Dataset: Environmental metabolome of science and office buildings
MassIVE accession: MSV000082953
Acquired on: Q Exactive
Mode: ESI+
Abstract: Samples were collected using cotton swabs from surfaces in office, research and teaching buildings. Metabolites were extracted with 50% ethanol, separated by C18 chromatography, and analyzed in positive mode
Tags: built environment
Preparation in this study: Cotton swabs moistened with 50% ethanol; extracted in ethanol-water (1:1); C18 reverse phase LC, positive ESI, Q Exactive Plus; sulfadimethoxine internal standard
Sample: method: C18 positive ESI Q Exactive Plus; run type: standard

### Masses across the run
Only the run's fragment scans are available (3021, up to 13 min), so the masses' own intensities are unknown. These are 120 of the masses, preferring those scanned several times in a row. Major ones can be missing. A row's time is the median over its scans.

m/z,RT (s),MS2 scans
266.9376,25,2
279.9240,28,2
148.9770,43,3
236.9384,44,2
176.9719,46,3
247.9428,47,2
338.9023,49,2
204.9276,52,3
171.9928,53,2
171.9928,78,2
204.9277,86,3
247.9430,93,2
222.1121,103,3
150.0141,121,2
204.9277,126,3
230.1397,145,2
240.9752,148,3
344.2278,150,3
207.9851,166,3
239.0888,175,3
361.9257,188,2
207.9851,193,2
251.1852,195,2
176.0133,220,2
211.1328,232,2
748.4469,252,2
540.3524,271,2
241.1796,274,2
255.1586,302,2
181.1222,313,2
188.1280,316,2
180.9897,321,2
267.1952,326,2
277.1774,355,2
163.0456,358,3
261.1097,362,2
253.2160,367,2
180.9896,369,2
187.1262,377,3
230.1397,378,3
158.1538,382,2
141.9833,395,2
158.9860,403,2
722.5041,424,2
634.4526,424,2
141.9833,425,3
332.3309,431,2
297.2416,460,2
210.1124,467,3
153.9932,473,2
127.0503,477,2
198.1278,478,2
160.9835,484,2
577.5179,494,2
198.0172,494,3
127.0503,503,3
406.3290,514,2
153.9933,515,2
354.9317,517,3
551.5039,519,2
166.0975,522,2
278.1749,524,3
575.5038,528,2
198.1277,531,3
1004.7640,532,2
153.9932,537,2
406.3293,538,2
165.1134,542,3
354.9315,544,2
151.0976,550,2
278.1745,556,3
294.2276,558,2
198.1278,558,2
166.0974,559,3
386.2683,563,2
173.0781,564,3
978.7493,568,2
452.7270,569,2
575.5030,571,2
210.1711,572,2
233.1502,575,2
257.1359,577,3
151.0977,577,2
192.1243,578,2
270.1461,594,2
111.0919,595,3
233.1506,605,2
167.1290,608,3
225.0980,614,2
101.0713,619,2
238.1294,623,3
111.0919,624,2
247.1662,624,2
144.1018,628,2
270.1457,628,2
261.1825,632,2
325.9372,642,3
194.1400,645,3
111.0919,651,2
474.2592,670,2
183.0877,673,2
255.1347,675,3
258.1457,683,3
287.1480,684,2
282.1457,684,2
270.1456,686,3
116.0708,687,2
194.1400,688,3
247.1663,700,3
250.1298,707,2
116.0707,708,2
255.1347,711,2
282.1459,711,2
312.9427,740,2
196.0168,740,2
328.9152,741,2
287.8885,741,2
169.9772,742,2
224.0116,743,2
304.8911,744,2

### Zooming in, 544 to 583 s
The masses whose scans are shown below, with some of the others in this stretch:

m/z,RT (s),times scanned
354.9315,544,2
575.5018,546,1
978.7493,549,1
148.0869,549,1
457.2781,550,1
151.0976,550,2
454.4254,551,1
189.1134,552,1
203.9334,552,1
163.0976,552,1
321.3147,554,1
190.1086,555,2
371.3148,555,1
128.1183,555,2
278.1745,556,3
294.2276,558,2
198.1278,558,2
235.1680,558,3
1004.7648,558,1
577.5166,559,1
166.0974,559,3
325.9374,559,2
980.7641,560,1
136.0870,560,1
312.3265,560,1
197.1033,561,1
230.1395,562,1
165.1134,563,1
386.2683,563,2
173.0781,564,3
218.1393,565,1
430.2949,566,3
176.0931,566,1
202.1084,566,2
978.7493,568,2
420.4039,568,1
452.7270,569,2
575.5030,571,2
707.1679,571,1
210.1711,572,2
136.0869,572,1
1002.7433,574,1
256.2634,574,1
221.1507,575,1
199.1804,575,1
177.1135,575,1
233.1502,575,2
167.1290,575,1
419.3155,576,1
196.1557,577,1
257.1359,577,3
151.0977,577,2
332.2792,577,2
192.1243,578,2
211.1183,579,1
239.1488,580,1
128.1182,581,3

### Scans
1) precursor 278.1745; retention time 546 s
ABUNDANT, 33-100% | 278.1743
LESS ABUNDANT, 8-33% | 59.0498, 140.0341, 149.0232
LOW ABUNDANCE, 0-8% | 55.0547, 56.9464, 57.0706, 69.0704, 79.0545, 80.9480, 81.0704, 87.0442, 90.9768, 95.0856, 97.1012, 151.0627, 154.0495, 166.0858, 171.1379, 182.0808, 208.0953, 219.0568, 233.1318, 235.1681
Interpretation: Ion C16H24NO3+, likely [M+H]+ of C16H23NO3; structure open. (p = 0.92).
Ranked candidates for C16H23NO3 [M+H]+: Hypocrellutin A, CC1CC(C)C2c3c(ccn(O)c3=O)OC(C)(C1)C2C: 0.07; CC1CC(C)C2c3c(ccn(O)c3=O)OC(C)C2(C)C1: 0.06; Cordypyridone B, C=CC1(C)CC(C)CC(C)C1c1c(O)ccn(O)c1=O: 0.04; none of these: 0.83
Fragment ions: m/z 278.1743 C16H24NO3+ precursor; m/z 182.0808 C9H12NO3+ loss of C7H12; m/z 166.0858 C9H12NO2+; m/z 154.0495 C7H8NO3+; m/z 149.0232 C8H5O3+; m/z 140.0341 C6H6NO3+; m/z 97.1012 C7H13+; m/z 87.0442 C4H7O2+; m/z 81.0704 C6H9+; m/z 69.0704 C5H9+; m/z 59.0498 C3H7O+; m/z 57.0706 C4H9+

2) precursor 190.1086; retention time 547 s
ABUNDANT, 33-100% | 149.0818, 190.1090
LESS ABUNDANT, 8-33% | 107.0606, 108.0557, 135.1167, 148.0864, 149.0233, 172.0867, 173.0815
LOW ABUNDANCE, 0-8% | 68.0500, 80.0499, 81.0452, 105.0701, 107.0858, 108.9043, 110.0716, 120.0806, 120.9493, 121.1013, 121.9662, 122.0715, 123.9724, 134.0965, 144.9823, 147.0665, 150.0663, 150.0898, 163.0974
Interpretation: Composition C9H12N5+; not identified further. (p = 0.93).
Fragment ions: m/z 190.1090 C9H12N5+ precursor; m/z 163.0974 C8H11N4+ loss of HCN; m/z 150.0898 C7H10N4+•; m/z 149.0818 C7H9N4+ loss of C2H3N; m/z 148.0864 C8H10N3+ loss of CH2N2; m/z 147.0665 C7H7N4+ loss of C2H5N; m/z 122.0715 C6H8N3+ loss of C3H4N2; m/z 110.0716 C5H8N3+ loss of C4H4N2; m/z 108.0557 C5H6N3+ loss of C4H6N2; m/z 107.0606 C6H7N2+ loss of C3H5N3; m/z 81.0452 C4H5N2+; m/z 80.0499 C5H6N+; m/z 68.0500 C4H6N+

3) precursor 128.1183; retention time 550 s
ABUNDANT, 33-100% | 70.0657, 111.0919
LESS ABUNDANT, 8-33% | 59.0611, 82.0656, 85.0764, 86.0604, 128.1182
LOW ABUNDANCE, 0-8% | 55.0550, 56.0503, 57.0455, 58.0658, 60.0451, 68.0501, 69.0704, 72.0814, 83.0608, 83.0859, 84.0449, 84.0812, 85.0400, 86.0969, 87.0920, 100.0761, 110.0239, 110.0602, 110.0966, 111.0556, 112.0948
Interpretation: Ion C6H14N3+, likely [M+H]+ of C6H13N3; structure open. (p = 0.88).
Ranked candidates for C6H13N3 [M+H]+: 2-(2-methyl-4,5-dihydroimidazol-1-yl)ethanamine, CC1=NCCN1CCN: 0.18; (2-methyl-1,4,5,6-tetrahydropyrimidin-6-yl)methanamine, CC1=NCCC(CN)N1: 0.06; 2,6-dimethyl-1,4,5,6-tetrahydropyrimidin-4-amine, CC1=NC(N)CC(C)N1: 0.04; none of these: 0.72
Fragment ions: m/z 128.1182 C6H14N3+ precursor; m/z 111.0919 C6H11N2+ loss of NH3; m/z 85.0764 C4H9N2+ loss of C2H5N; m/z 84.0812 C5H10N+ loss of CH4N2; m/z 82.0656 C5H8N+ loss of CH6N2; m/z 70.0657 C4H8N+ loss of C2H6N2; m/z 59.0611 C2H7N2+ loss of C4H7N; m/z 58.0658 C3H8N+ loss of C3H6N2

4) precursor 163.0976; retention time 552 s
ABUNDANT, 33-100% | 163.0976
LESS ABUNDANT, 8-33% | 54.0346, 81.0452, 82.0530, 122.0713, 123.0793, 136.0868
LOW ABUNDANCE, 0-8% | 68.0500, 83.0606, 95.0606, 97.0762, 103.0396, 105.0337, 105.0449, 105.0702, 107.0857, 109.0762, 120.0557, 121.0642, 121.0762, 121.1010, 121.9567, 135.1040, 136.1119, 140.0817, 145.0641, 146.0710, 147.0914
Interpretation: Composition C8H11N4+; not identified further. (p = 1.00).
Fragment ions: m/z 163.0976 C8H11N4+ precursor; m/z 146.0710 C8H8N3+ loss of NH3; m/z 136.0868 C7H10N3+ loss of HCN; m/z 123.0793 C6H9N3+•; m/z 122.0713 C6H8N3+ loss of C2H3N; m/z 121.0762 C7H9N2+ loss of CH2N2; m/z 121.0642 C6H7N3+•; m/z 120.0557 C6H6N3+ loss of C2H5N; m/z 109.0762 C6H9N2+ loss of C2H2N2; m/z 105.0449 C6H5N2+ loss of C2H6N2; m/z 97.0762 C5H9N2+ loss of C3H2N2; m/z 95.0606 C5H7N2+ loss of C3H4N2; m/z 83.0606 C4H7N2+ loss of C4H4N2; m/z 81.0452 C4H5N2+ loss of C4H6N2; m/z 54.0346 C3H4N+

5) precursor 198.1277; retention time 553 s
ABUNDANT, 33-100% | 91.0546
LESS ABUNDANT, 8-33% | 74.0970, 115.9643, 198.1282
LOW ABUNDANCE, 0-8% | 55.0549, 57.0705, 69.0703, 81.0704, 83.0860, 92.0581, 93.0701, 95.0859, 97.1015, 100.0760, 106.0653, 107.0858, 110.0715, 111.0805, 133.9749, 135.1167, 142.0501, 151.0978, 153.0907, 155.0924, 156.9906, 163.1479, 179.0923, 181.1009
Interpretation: Composition C14H16N+; not identified further. (p = 1.00).
Fragment ions: m/z 198.1282 C14H16N+ precursor; m/z 181.1009 C14H13+ loss of NH3; m/z 91.0546 C7H7+; m/z 83.0860 C6H11+

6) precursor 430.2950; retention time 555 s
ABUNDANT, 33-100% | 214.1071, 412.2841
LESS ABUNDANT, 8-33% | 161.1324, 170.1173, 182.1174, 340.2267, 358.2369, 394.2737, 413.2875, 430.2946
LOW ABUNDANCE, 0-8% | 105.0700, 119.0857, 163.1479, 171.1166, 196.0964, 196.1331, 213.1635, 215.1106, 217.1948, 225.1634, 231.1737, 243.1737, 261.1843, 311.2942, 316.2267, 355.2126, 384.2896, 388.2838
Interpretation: Level 2: C26H39NO4 | [M+H]+ | CCC(C)c1c(O)c(C(=O)C2C3C(C)CC(C)CC3C=CC2C2(C)OC2C)c(O)n1C.
Fragment ions: m/z 430.2946 C26H40NO4+ precursor; m/z 412.2841 C26H38NO3+ loss of H2O; m/z 394.2737 C26H36NO2+ loss of 2 H2O; m/z 388.2838 C24H38NO3+ loss of C2H2O; m/z 384.2896 C25H38NO2+ loss of CH2O2; m/z 358.2369 C22H32NO3+ from *C1C=CC2CC(C)CC(C)C2C1C(=O)c1c(O)c(C(C)CC)n(C)c1O; m/z 340.2267 C22H30NO2+ loss of C4H10O2; m/z 316.2267 C20H30NO2+; m/z 261.1843 C17H25O2+ from *C(=O)C1C2C(C)CC(C)CC2C=CC1C1(C)OC1C; m/z 243.1737 C17H23O+; m/z 231.1737 C16H23O+; m/z 225.1634 C17H21+; m/z 217.1948 C16H25+; m/z 214.1071 C10H16NO4+; m/z 213.1635 C16H21+; m/z 196.1331 C11H18NO2+; m/z 196.0964 C10H14NO3+ from *C(=O)c1c(O)c(C(C)CC)n(C)c1O; m/z 182.1174 C10H16NO2+; m/z 171.1166 C13H15+; m/z 170.1173 C9H16NO2+ from *c1c(O)c(C(C)CC)n(C)c1O; m/z 163.1479 C12H19+; m/z 161.1324 C12H17+; m/z 119.0857 C9H11+; m/z 105.0700 C8H9+

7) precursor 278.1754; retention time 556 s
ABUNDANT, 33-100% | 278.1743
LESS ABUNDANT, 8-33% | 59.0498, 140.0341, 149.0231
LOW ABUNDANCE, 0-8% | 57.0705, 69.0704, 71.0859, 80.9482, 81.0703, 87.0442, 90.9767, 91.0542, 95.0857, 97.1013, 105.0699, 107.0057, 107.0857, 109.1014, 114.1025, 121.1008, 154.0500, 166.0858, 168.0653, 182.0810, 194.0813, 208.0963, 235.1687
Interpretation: Ion C16H24NO3+, likely [M+H]+ of C16H23NO3; structure open. (p = 0.92).
Ranked candidates for C16H23NO3 [M+H]+: Hypocrellutin A, CC1CC(C)C2c3c(ccn(O)c3=O)OC(C)(C1)C2C: 0.07; CC1CC(C)C2c3c(ccn(O)c3=O)OC(C)C2(C)C1: 0.06; Cordypyridone B, C=CC1(C)CC(C)CC(C)C1c1c(O)ccn(O)c1=O: 0.04; none of these: 0.83
Fragment ions: m/z 278.1743 C16H24NO3+ precursor; m/z 235.1687 C15H23O2+ loss of HNCO; m/z 208.0963 C11H14NO3+ loss of C5H10; m/z 182.0810 C9H12NO3+ loss of C7H12; m/z 168.0653 C8H10NO3+; m/z 166.0858 C9H12NO2+; m/z 154.0500 C7H8NO3+; m/z 149.0231 C8H5O3+; m/z 140.0341 C6H6NO3+; m/z 109.1014 C8H13+; m/z 97.1013 C7H13+; m/z 95.0857 C7H11+; m/z 87.0442 C4H7O2+; m/z 71.0859 C5H11+; m/z 69.0704 C5H9+; m/z 59.0498 C3H7O+; m/z 57.0705 C4H9+

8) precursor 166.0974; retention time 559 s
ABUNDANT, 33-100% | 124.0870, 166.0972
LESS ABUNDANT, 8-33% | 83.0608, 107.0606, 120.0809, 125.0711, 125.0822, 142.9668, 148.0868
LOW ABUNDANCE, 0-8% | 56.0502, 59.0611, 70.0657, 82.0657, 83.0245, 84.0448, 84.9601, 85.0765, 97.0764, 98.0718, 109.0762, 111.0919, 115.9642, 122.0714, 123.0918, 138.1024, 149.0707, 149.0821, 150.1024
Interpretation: Ion C8H12N3O+, likely [M+H]+ of C8H11N3O; structure open. (p = 0.86).
Ranked candidates for C8H11N3O [M+H]+: N-(2,5-dimethylpyrimidin-4-yl)acetamide, CC(=O)Nc1nc(C)ncc1C (in silico): 0.09; CC(=O)Nc1cnc(C)nc1C (in silico): 0.04; CC(=O)Nc1nc(C)cnc1C (in silico): 0.04; none of these: 0.83
Fragment ions: m/z 166.0972 C8H12N3O+ precursor; m/z 149.0707 C8H9N2O+ loss of NH3; m/z 148.0868 C8H10N3+ loss of H2O; m/z 125.0711 C6H9N2O+ loss of C2H3N; m/z 124.0870 C6H10N3+ loss of C2H2O; m/z 122.0714 C6H8N3+ loss of C2H4O; m/z 109.0762 C6H9N2+ loss of C2H3NO; m/z 107.0606 C6H7N2+ loss of C2H5NO; m/z 84.0448 C4H6NO+ loss of C4H6N2; m/z 83.0608 C4H7N2+ loss of C4H5NO; m/z 59.0611 C2H7N2+

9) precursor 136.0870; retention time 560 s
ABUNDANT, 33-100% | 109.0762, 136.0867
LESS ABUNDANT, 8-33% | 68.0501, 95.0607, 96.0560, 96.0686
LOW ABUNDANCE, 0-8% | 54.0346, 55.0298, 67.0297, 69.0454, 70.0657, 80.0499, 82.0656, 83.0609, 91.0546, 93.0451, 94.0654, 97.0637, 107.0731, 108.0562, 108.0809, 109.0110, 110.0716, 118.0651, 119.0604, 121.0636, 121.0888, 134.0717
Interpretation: Composition C7H10N3+; not identified further. (p = 1.00).
Fragment ions: m/z 136.0867 C7H10N3+ precursor; m/z 119.0604 C7H7N2+ loss of NH3; m/z 110.0716 C5H8N3+ loss of C2H2; m/z 109.0762 C6H9N2+ loss of HCN; m/z 108.0562 C5H6N3+ loss of C2H4; m/z 96.0560 C4H6N3+ loss of C3H4; m/z 95.0607 C5H7N2+ loss of C2H3N; m/z 94.0654 C6H8N+ loss of CH2N2; m/z 93.0451 C5H5N2+ loss of C2H5N; m/z 83.0609 C4H7N2+ loss of C3H3N; m/z 82.0656 C5H8N+ loss of C2H2N2; m/z 70.0657 C4H8N+ loss of C3H2N2; m/z 69.0454 C3H5N2+ loss of C4H5N; m/z 68.0501 C4H6N+ loss of C3H4N2; m/z 67.0297 C3H3N2+ loss of C4H7N; m/z 55.0298 C2H3N2+ loss of C5H7N; m/z 54.0346 C3H4N+ loss of C4H6N2

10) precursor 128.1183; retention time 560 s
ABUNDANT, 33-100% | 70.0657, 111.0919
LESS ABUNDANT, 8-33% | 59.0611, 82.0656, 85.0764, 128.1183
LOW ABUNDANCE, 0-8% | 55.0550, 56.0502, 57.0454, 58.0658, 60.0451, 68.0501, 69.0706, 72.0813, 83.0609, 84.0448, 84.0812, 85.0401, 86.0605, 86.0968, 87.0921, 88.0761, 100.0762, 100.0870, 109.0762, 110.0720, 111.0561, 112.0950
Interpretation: Composition C6H14N3+; not identified further. (p = 1.00).
Ranked candidates for C6H13N3 [M+H]+: 2-(2-methyl-4,5-dihydroimidazol-1-yl)ethanamine, CC1=NCCN1CCN: 0.10; none of these: 0.90
Fragment ions: m/z 128.1183 C6H14N3+ precursor; m/z 111.0919 C6H11N2+ loss of NH3; m/z 85.0764 C4H9N2+ loss of C2H5N; m/z 82.0656 C5H8N+ loss of CH6N2; m/z 70.0657 C4H8N+ loss of C2H6N2; m/z 59.0611 C2H7N2+ loss of C4H7N; m/z 58.0658 C3H8N+ loss of C3H6N2

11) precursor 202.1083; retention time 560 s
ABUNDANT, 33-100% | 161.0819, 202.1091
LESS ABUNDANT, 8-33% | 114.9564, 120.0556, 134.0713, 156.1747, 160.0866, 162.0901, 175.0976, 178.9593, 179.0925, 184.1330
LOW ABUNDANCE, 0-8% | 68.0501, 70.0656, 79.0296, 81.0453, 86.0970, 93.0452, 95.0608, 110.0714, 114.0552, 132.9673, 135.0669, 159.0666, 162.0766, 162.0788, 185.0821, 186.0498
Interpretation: Composition C10H12N5+; not identified further. (p = 0.99).
Fragment ions: m/z 202.1091 C10H12N5+ precursor; m/z 185.0821 C10H9N4+ loss of NH3; m/z 175.0976 C9H11N4+ loss of HCN; m/z 162.0901 C8H10N4+•; m/z 161.0819 C8H9N4+ loss of C2H3N; m/z 160.0866 C9H10N3+ loss of CH2N2; m/z 159.0666 C8H7N4+ loss of C2H5N; m/z 135.0669 C6H7N4+ loss of C4H5N; m/z 134.0713 C7H8N3+ loss of C3H4N2; m/z 120.0556 C6H6N3+ loss of C4H6N2; m/z 93.0452 C5H5N2+; m/z 79.0296 C4H3N2+

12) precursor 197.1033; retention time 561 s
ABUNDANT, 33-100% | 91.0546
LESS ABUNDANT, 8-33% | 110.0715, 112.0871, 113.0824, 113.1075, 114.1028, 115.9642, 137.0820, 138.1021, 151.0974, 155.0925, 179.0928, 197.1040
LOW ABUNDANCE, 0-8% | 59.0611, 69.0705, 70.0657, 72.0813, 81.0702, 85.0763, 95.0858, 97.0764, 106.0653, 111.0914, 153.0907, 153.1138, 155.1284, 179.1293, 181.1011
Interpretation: Ion C8H13N4O2+, likely [M+H]+ of C8H12N4O2; structure open. (p = 0.82).
Fragment ions: m/z 197.1040 C8H13N4O2+ precursor; m/z 179.0928 C8H11N4O+ loss of H2O; m/z 155.0925 C6H11N4O+ loss of C2H2O; m/z 153.1138 C7H13N4+ loss of CO2; m/z 151.0974 C7H11N4+ loss of CH2O2; m/z 138.1021 C7H12N3+ loss of CHNO2; m/z 137.0820 C6H9N4+ loss of C2H4O2; m/z 114.1028 C5H12N3+ loss of C3HNO2; m/z 113.1075 C6H13N2+ loss of C2N2O2; m/z 113.0824 C4H9N4+ loss of C4H4O2; m/z 112.0871 C5H10N3+ loss of C3H3NO2; m/z 111.0914 C6H11N2+ loss of C2H2N2O2; m/z 110.0715 C5H8N3+ loss of C3H5NO2; m/z 106.0653 C7H8N+ loss of CH5N3O2; m/z 97.0764 C5H9N2+; m/z 85.0763 C4H9N2+; m/z 81.0702 C6H9+; m/z 72.0813 C4H10N+; m/z 70.0657 C4H8N+; m/z 69.0705 C5H9+; m/z 59.0611 C2H7N2+

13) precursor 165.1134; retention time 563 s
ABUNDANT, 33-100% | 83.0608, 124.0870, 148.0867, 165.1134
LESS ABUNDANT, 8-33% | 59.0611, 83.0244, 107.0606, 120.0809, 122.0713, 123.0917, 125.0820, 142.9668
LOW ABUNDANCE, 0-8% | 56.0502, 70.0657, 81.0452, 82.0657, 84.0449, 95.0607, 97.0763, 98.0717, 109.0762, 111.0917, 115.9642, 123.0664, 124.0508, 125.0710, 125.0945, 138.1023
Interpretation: Composition C8H13N4+; not identified further. (p = 1.00).
Fragment ions: m/z 165.1134 C8H13N4+ precursor; m/z 148.0867 C8H10N3+ loss of NH3; m/z 138.1023 C7H12N3+ loss of HCN; m/z 125.0820 C5H9N4+ loss of C3H4; m/z 124.0870 C6H10N3+ loss of C2H3N; m/z 123.0917 C7H11N2+ loss of CH2N2; m/z 122.0713 C6H8N3+ loss of C2H5N; m/z 107.0606 C6H7N2+ loss of C2H6N2; m/z 97.0763 C5H9N2+ loss of C3H4N2; m/z 83.0608 C4H7N2+ loss of C4H6N2; m/z 81.0452 C4H5N2+ loss of C4H8N2; m/z 70.0657 C4H8N+ loss of C4H5N3; m/z 59.0611 C2H7N2+; m/z 56.0502 C3H6N+

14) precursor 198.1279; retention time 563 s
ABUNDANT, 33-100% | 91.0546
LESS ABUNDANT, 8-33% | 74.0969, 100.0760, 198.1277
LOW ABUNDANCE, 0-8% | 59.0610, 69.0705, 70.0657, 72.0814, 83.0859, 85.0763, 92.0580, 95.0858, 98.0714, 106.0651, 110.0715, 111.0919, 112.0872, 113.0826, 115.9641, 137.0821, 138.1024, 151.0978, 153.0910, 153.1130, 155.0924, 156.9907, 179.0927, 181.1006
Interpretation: Composition C14H16N+; not identified further. (p = 1.00).
Fragment ions: m/z 198.1277 C14H16N+ precursor; m/z 181.1006 C14H13+ loss of NH3; m/z 91.0546 C7H7+

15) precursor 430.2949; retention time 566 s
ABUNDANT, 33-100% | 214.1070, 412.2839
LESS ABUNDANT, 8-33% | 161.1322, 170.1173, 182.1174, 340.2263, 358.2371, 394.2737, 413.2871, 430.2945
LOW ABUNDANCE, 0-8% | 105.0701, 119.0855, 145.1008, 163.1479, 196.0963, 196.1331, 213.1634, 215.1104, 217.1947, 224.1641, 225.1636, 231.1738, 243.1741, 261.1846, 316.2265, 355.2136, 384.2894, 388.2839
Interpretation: Level 2: C26H39NO4 | [M+H]+ | CCC(C)c1c(O)c(C(=O)C2C3C(C)CC(C)CC3C=CC2C2(C)OC2C)c(O)n1C.
Fragment ions: m/z 430.2945 C26H40NO4+ precursor; m/z 412.2839 C26H38NO3+ loss of H2O; m/z 394.2737 C26H36NO2+ loss of 2 H2O; m/z 388.2839 C24H38NO3+ loss of C2H2O; m/z 384.2894 C25H38NO2+ loss of CH2O2; m/z 358.2371 C22H32NO3+ from *C1C=CC2CC(C)CC(C)C2C1C(=O)c1c(O)c(C(C)CC)n(C)c1O; m/z 340.2263 C22H30NO2+ loss of C4H10O2; m/z 316.2265 C20H30NO2+; m/z 261.1846 C17H25O2+ from *C(=O)C1C2C(C)CC(C)CC2C=CC1C1(C)OC1C; m/z 243.1741 C17H23O+; m/z 231.1738 C16H23O+; m/z 225.1636 C17H21+; m/z 224.1641 C13H22NO2+; m/z 217.1947 C16H25+; m/z 214.1070 C10H16NO4+; m/z 213.1634 C16H21+; m/z 196.1331 C11H18NO2+; m/z 196.0963 C10H14NO3+ from *C(=O)c1c(O)c(C(C)CC)n(C)c1O; m/z 182.1174 C10H16NO2+; m/z 170.1173 C9H16NO2+ from *c1c(O)c(C(C)CC)n(C)c1O; m/z 163.1479 C12H19+; m/z 161.1322 C12H17+; m/z 145.1008 C11H13+; m/z 119.0855 C9H11+; m/z 105.0701 C8H9+

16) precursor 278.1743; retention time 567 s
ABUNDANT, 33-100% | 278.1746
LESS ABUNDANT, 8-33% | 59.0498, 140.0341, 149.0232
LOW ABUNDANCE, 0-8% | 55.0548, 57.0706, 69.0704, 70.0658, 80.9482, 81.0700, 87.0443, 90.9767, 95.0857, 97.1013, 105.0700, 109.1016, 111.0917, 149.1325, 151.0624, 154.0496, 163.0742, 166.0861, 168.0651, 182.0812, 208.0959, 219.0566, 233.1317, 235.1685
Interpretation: Ion C16H24NO3+, likely [M+H]+ of C16H23NO3; structure open. (p = 0.92).
Ranked candidates for C16H23NO3 [M+H]+: Hypocrellutin A, CC1CC(C)C2c3c(ccn(O)c3=O)OC(C)(C1)C2C: 0.07; CC1CC(C)C2c3c(ccn(O)c3=O)OC(C)C2(C)C1: 0.06; Cordypyridone B, C=CC1(C)CC(C)CC(C)C1c1c(O)ccn(O)c1=O: 0.04; none of these: 0.83
Fragment ions: m/z 278.1746 C16H24NO3+ precursor; m/z 182.0812 C9H12NO3+ loss of C7H12; m/z 168.0651 C8H10NO3+; m/z 166.0861 C9H12NO2+; m/z 154.0496 C7H8NO3+; m/z 149.1325 C11H17+; m/z 149.0232 C8H5O3+; m/z 140.0341 C6H6NO3+; m/z 109.1016 C8H13+; m/z 105.0700 C8H9+; m/z 97.1013 C7H13+; m/z 95.0857 C7H11+; m/z 87.0443 C4H7O2+; m/z 81.0700 C6H9+; m/z 70.0658 C4H8N+; m/z 69.0704 C5H9+; m/z 59.0498 C3H7O+; m/z 57.0706 C4H9+; m/z 55.0548 C4H7+

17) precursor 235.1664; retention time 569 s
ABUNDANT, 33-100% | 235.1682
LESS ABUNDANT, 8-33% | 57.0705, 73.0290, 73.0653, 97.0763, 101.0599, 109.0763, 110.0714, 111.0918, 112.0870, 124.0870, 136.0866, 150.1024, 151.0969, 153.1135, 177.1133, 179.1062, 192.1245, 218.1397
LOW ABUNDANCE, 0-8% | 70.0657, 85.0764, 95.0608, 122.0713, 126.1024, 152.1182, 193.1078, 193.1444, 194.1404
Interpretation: Composition C11H19N6+; not identified further. This ion alone may not settle the call. (p = 0.97).
Fragment ions: m/z 235.1682 C11H19N6+ precursor; m/z 218.1397 C11H16N5+ loss of NH3; m/z 194.1404 C9H16N5+ loss of C2H3N; m/z 193.1444 C10H17N4+ loss of CH2N2; m/z 192.1245 C9H14N5+ loss of C2H5N; m/z 153.1135 C7H13N4+ loss of C4H6N2; m/z 152.1182 C8H14N3+ loss of C3H5N3; m/z 150.1024 C8H12N3+ loss of C3H7N3; m/z 136.0866 C7H10N3+ loss of C4H9N3; m/z 126.1024 C6H12N3+; m/z 124.0870 C6H10N3+; m/z 122.0713 C6H8N3+; m/z 112.0870 C5H10N3+; m/z 111.0918 C6H11N2+; m/z 110.0714 C5H8N3+; m/z 109.0763 C6H9N2+; m/z 97.0763 C5H9N2+; m/z 95.0608 C5H7N2+; m/z 85.0764 C4H9N2+; m/z 70.0657 C4H8N+; m/z 57.0705 C4H9+

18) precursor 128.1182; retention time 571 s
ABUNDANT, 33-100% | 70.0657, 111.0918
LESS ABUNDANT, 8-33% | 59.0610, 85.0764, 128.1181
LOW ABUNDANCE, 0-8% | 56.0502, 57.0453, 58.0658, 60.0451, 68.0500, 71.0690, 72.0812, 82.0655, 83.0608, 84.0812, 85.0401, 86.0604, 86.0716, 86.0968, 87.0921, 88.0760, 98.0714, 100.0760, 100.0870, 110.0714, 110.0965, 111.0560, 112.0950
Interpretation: Composition C6H14N3+; not identified further. (p = 1.00).
Ranked candidates for C6H13N3 [M+H]+: 2-(2-methyl-4,5-dihydroimidazol-1-yl)ethanamine, CC1=NCCN1CCN: 0.10; none of these: 0.90
Fragment ions: m/z 128.1181 C6H14N3+ precursor; m/z 111.0918 C6H11N2+ loss of NH3; m/z 85.0764 C4H9N2+ loss of C2H5N; m/z 82.0655 C5H8N+ loss of CH6N2; m/z 70.0657 C4H8N+ loss of C2H6N2; m/z 59.0610 C2H7N2+ loss of C4H7N; m/z 58.0658 C3H8N+ loss of C3H6N2

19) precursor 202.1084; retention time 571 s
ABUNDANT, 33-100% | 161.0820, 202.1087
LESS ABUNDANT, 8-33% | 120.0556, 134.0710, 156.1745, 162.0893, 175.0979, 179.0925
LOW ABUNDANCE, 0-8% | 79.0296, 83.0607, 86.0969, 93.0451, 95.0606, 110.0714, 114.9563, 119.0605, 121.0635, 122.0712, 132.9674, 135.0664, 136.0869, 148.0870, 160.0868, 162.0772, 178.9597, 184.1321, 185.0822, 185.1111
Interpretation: Composition C10H12N5+; not identified further. (p = 0.99).
Fragment ions: m/z 202.1087 C10H12N5+ precursor; m/z 175.0979 C9H11N4+ loss of HCN; m/z 162.0893 C8H10N4+•; m/z 161.0820 C8H9N4+ loss of C2H3N; m/z 160.0868 C9H10N3+ loss of CH2N2; m/z 135.0664 C6H7N4+ loss of C4H5N; m/z 134.0710 C7H8N3+ loss of C3H4N2; m/z 122.0712 C6H8N3+ loss of C4H4N2; m/z 120.0556 C6H6N3+ loss of C4H6N2; m/z 93.0451 C5H5N2+

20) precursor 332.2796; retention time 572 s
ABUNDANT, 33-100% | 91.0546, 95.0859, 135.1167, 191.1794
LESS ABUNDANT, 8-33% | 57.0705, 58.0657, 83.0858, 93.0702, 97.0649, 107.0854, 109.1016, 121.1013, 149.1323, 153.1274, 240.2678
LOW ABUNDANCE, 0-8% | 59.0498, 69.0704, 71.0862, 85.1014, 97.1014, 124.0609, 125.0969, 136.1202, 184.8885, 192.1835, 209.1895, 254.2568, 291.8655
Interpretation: Composition C18H38NO4+; not identified further. (p = 0.98).
Fragment ions: m/z 240.2678 C16H34N+ loss of C2H4O4; m/z 153.1274 C10H17O+; m/z 149.1323 C11H17+; m/z 135.1167 C10H15+; m/z 121.1013 C9H13+; m/z 109.1016 C8H13+; m/z 107.0854 C8H11+; m/z 97.1014 C7H13+; m/z 97.0649 C6H9O+; m/z 95.0859 C7H11+; m/z 93.0702 C7H9+; m/z 91.0546 C7H7+; m/z 83.0858 C6H11+; m/z 71.0862 C5H11+; m/z 69.0704 C5H9+; m/z 59.0498 C3H7O+; m/z 57.0705 C4H9+

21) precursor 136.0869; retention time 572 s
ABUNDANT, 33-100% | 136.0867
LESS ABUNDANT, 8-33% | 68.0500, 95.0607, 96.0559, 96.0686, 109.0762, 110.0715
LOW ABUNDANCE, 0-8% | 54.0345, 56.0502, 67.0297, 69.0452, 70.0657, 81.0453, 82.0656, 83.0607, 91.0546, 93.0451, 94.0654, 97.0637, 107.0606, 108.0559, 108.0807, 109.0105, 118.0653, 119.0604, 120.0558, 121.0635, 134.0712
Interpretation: Composition C7H10N3+; not identified further. (p = 1.00).
Fragment ions: m/z 136.0867 C7H10N3+ precursor; m/z 120.0558 C6H6N3+ loss of CH4; m/z 119.0604 C7H7N2+ loss of NH3; m/z 110.0715 C5H8N3+ loss of C2H2; m/z 109.0762 C6H9N2+ loss of HCN; m/z 108.0559 C5H6N3+ loss of C2H4; m/z 107.0606 C6H7N2+ loss of CH3N; m/z 96.0559 C4H6N3+ loss of C3H4; m/z 95.0607 C5H7N2+ loss of C2H3N; m/z 94.0654 C6H8N+ loss of CH2N2; m/z 93.0451 C5H5N2+ loss of C2H5N; m/z 83.0607 C4H7N2+ loss of C3H3N; m/z 82.0656 C5H8N+ loss of C2H2N2; m/z 81.0453 C4H5N2+ loss of C3H5N; m/z 70.0657 C4H8N+ loss of C3H2N2; m/z 69.0452 C3H5N2+ loss of C4H5N; m/z 68.0500 C4H6N+ loss of C3H4N2; m/z 67.0297 C3H3N2+ loss of C4H7N; m/z 54.0345 C3H4N+ loss of C4H6N2

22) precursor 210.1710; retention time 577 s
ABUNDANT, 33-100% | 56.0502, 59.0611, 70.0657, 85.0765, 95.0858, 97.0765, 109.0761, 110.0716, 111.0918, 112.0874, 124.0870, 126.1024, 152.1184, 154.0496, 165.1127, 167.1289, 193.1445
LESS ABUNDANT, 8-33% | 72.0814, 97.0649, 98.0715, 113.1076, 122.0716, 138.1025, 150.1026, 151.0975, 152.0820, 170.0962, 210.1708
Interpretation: C10H20N5+ fits the precursor's mass; [M+H]+ of C10H19N5. Structure not assigned.
Fragment ions: m/z 210.1708 C10H20N5+ precursor; m/z 193.1445 C10H17N4+ loss of NH3; m/z 167.1289 C8H15N4+ loss of C2H5N; m/z 152.1184 C8H14N3+ loss of C2H6N2; m/z 151.0975 C7H11N4+ loss of C3H9N; m/z 150.1026 C8H12N3+ loss of C2H8N2; m/z 138.1025 C7H12N3+ loss of C3H8N2; m/z 126.1024 C6H12N3+ loss of C4H8N2; m/z 124.0870 C6H10N3+ loss of C4H10N2; m/z 122.0716 C6H8N3+ loss of C4H12N2; m/z 113.1076 C6H13N2+ loss of C4H7N3; m/z 112.0874 C5H10N3+ loss of C5H10N2; m/z 111.0918 C6H11N2+ loss of C4H9N3; m/z 110.0716 C5H8N3+; m/z 109.0761 C6H9N2+; m/z 98.0715 C4H8N3+; m/z 97.0765 C5H9N2+; m/z 95.0858 C7H11+; m/z 85.0765 C4H9N2+; m/z 72.0814 C4H10N+; m/z 70.0657 C4H8N+; m/z 59.0611 C2H7N2+; m/z 56.0502 C3H6N+

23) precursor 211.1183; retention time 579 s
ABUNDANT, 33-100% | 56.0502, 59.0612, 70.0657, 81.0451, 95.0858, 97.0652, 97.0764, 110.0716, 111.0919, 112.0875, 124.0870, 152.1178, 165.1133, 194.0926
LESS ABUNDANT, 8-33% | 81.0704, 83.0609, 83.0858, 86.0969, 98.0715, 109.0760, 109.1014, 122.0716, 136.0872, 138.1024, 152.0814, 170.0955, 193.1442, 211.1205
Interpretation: Tentative composition C9H15N4O2+. (p = 0.75).
Fragment ions: m/z 211.1205 C9H15N4O2+ precursor; m/z 194.0926 C9H12N3O2+ loss of NH3; m/z 165.1133 C8H13N4+ loss of CH2O2; m/z 152.1178 C8H14N3+ loss of CHNO2; m/z 152.0814 C7H10N3O+ loss of C2H5NO; m/z 138.1024 C7H12N3+ loss of C2H3NO2; m/z 136.0872 C7H10N3+ loss of C2H5NO2; m/z 124.0870 C6H10N3+ loss of C3H5NO2; m/z 122.0716 C6H8N3+ loss of C3H7NO2; m/z 112.0875 C5H10N3+ loss of C4H5NO2; m/z 111.0919 C6H11N2+; m/z 110.0716 C5H8N3+; m/z 109.0760 C6H9N2+; m/z 98.0715 C4H8N3+; m/z 97.0764 C5H9N2+; m/z 97.0652 C6H9O+; m/z 95.0858 C7H11+; m/z 86.0969 C5H12N+; m/z 83.0858 C6H11+; m/z 83.0609 C4H7N2+; m/z 81.0704 C6H9+; m/z 81.0451 C4H5N2+; m/z 70.0657 C4H8N+; m/z 59.0612 C2H7N2+; m/z 56.0502 C3H6N+

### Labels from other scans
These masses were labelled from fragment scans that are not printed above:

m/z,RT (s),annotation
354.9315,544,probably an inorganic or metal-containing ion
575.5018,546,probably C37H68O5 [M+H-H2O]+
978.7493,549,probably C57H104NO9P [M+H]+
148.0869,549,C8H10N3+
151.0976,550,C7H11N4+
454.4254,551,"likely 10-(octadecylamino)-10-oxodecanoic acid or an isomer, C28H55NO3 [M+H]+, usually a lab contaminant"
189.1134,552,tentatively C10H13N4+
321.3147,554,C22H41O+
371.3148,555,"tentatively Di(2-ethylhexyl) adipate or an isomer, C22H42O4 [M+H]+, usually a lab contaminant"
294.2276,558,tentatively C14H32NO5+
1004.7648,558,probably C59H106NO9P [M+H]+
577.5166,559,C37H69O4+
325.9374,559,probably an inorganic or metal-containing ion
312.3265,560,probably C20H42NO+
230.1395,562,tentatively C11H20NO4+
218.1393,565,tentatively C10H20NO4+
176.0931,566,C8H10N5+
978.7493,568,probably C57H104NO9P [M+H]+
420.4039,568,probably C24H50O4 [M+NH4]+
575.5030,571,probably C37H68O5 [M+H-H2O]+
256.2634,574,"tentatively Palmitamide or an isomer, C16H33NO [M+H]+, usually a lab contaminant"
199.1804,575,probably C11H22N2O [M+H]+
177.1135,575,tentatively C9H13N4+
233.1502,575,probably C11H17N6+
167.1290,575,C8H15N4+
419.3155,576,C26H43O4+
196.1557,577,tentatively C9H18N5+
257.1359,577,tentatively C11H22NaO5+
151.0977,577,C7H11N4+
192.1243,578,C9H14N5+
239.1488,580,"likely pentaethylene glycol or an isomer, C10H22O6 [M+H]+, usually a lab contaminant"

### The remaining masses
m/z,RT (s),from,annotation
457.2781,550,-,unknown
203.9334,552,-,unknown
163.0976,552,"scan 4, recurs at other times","C8H11N4+ (perhaps background, or a peak's tail)"
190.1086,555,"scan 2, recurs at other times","C9H12N5+ (perhaps background, or a peak's tail)"
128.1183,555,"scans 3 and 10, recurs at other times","probably C6H13N3 [M+H]+ (perhaps background, or a peak's tail)"
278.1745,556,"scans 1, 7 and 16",probably C16H23NO3 [M+H]+
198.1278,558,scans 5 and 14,C14H16N+
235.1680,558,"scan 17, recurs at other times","probably C11H19N6+ (perhaps background, or a peak's tail)"
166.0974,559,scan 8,probably C8H11N3O [M+H]+
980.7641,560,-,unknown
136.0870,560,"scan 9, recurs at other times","C7H10N3+ (perhaps background, or a peak's tail)"
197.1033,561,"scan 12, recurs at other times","probably C8H12N4O2 [M+H]+ (perhaps background, or a peak's tail)"
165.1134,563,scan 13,C8H13N4+
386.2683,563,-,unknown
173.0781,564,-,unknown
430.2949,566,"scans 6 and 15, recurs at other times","putatively CCC(C)c1c(O)c(C(=O)C2C3C(C)CC(C)CC3C=CC2C2(C)OC2C)c(O)n1C, C26H39NO4 [M+H]+ (perhaps background, or a peak's tail)"
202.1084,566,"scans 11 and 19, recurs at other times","C10H12N5+ (perhaps background, or a peak's tail)"
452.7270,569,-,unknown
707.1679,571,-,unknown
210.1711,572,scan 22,probably C10H19N5 [M+H]+
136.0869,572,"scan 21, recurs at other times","C7H10N3+ (perhaps background, or a peak's tail)"
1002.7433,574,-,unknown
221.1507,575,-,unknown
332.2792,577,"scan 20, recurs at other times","C18H38NO4+ (perhaps background, or a peak's tail)"
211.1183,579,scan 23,tentatively C9H15N4O2+
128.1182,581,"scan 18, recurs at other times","C6H14N3+ (perhaps background, or a peak's tail)"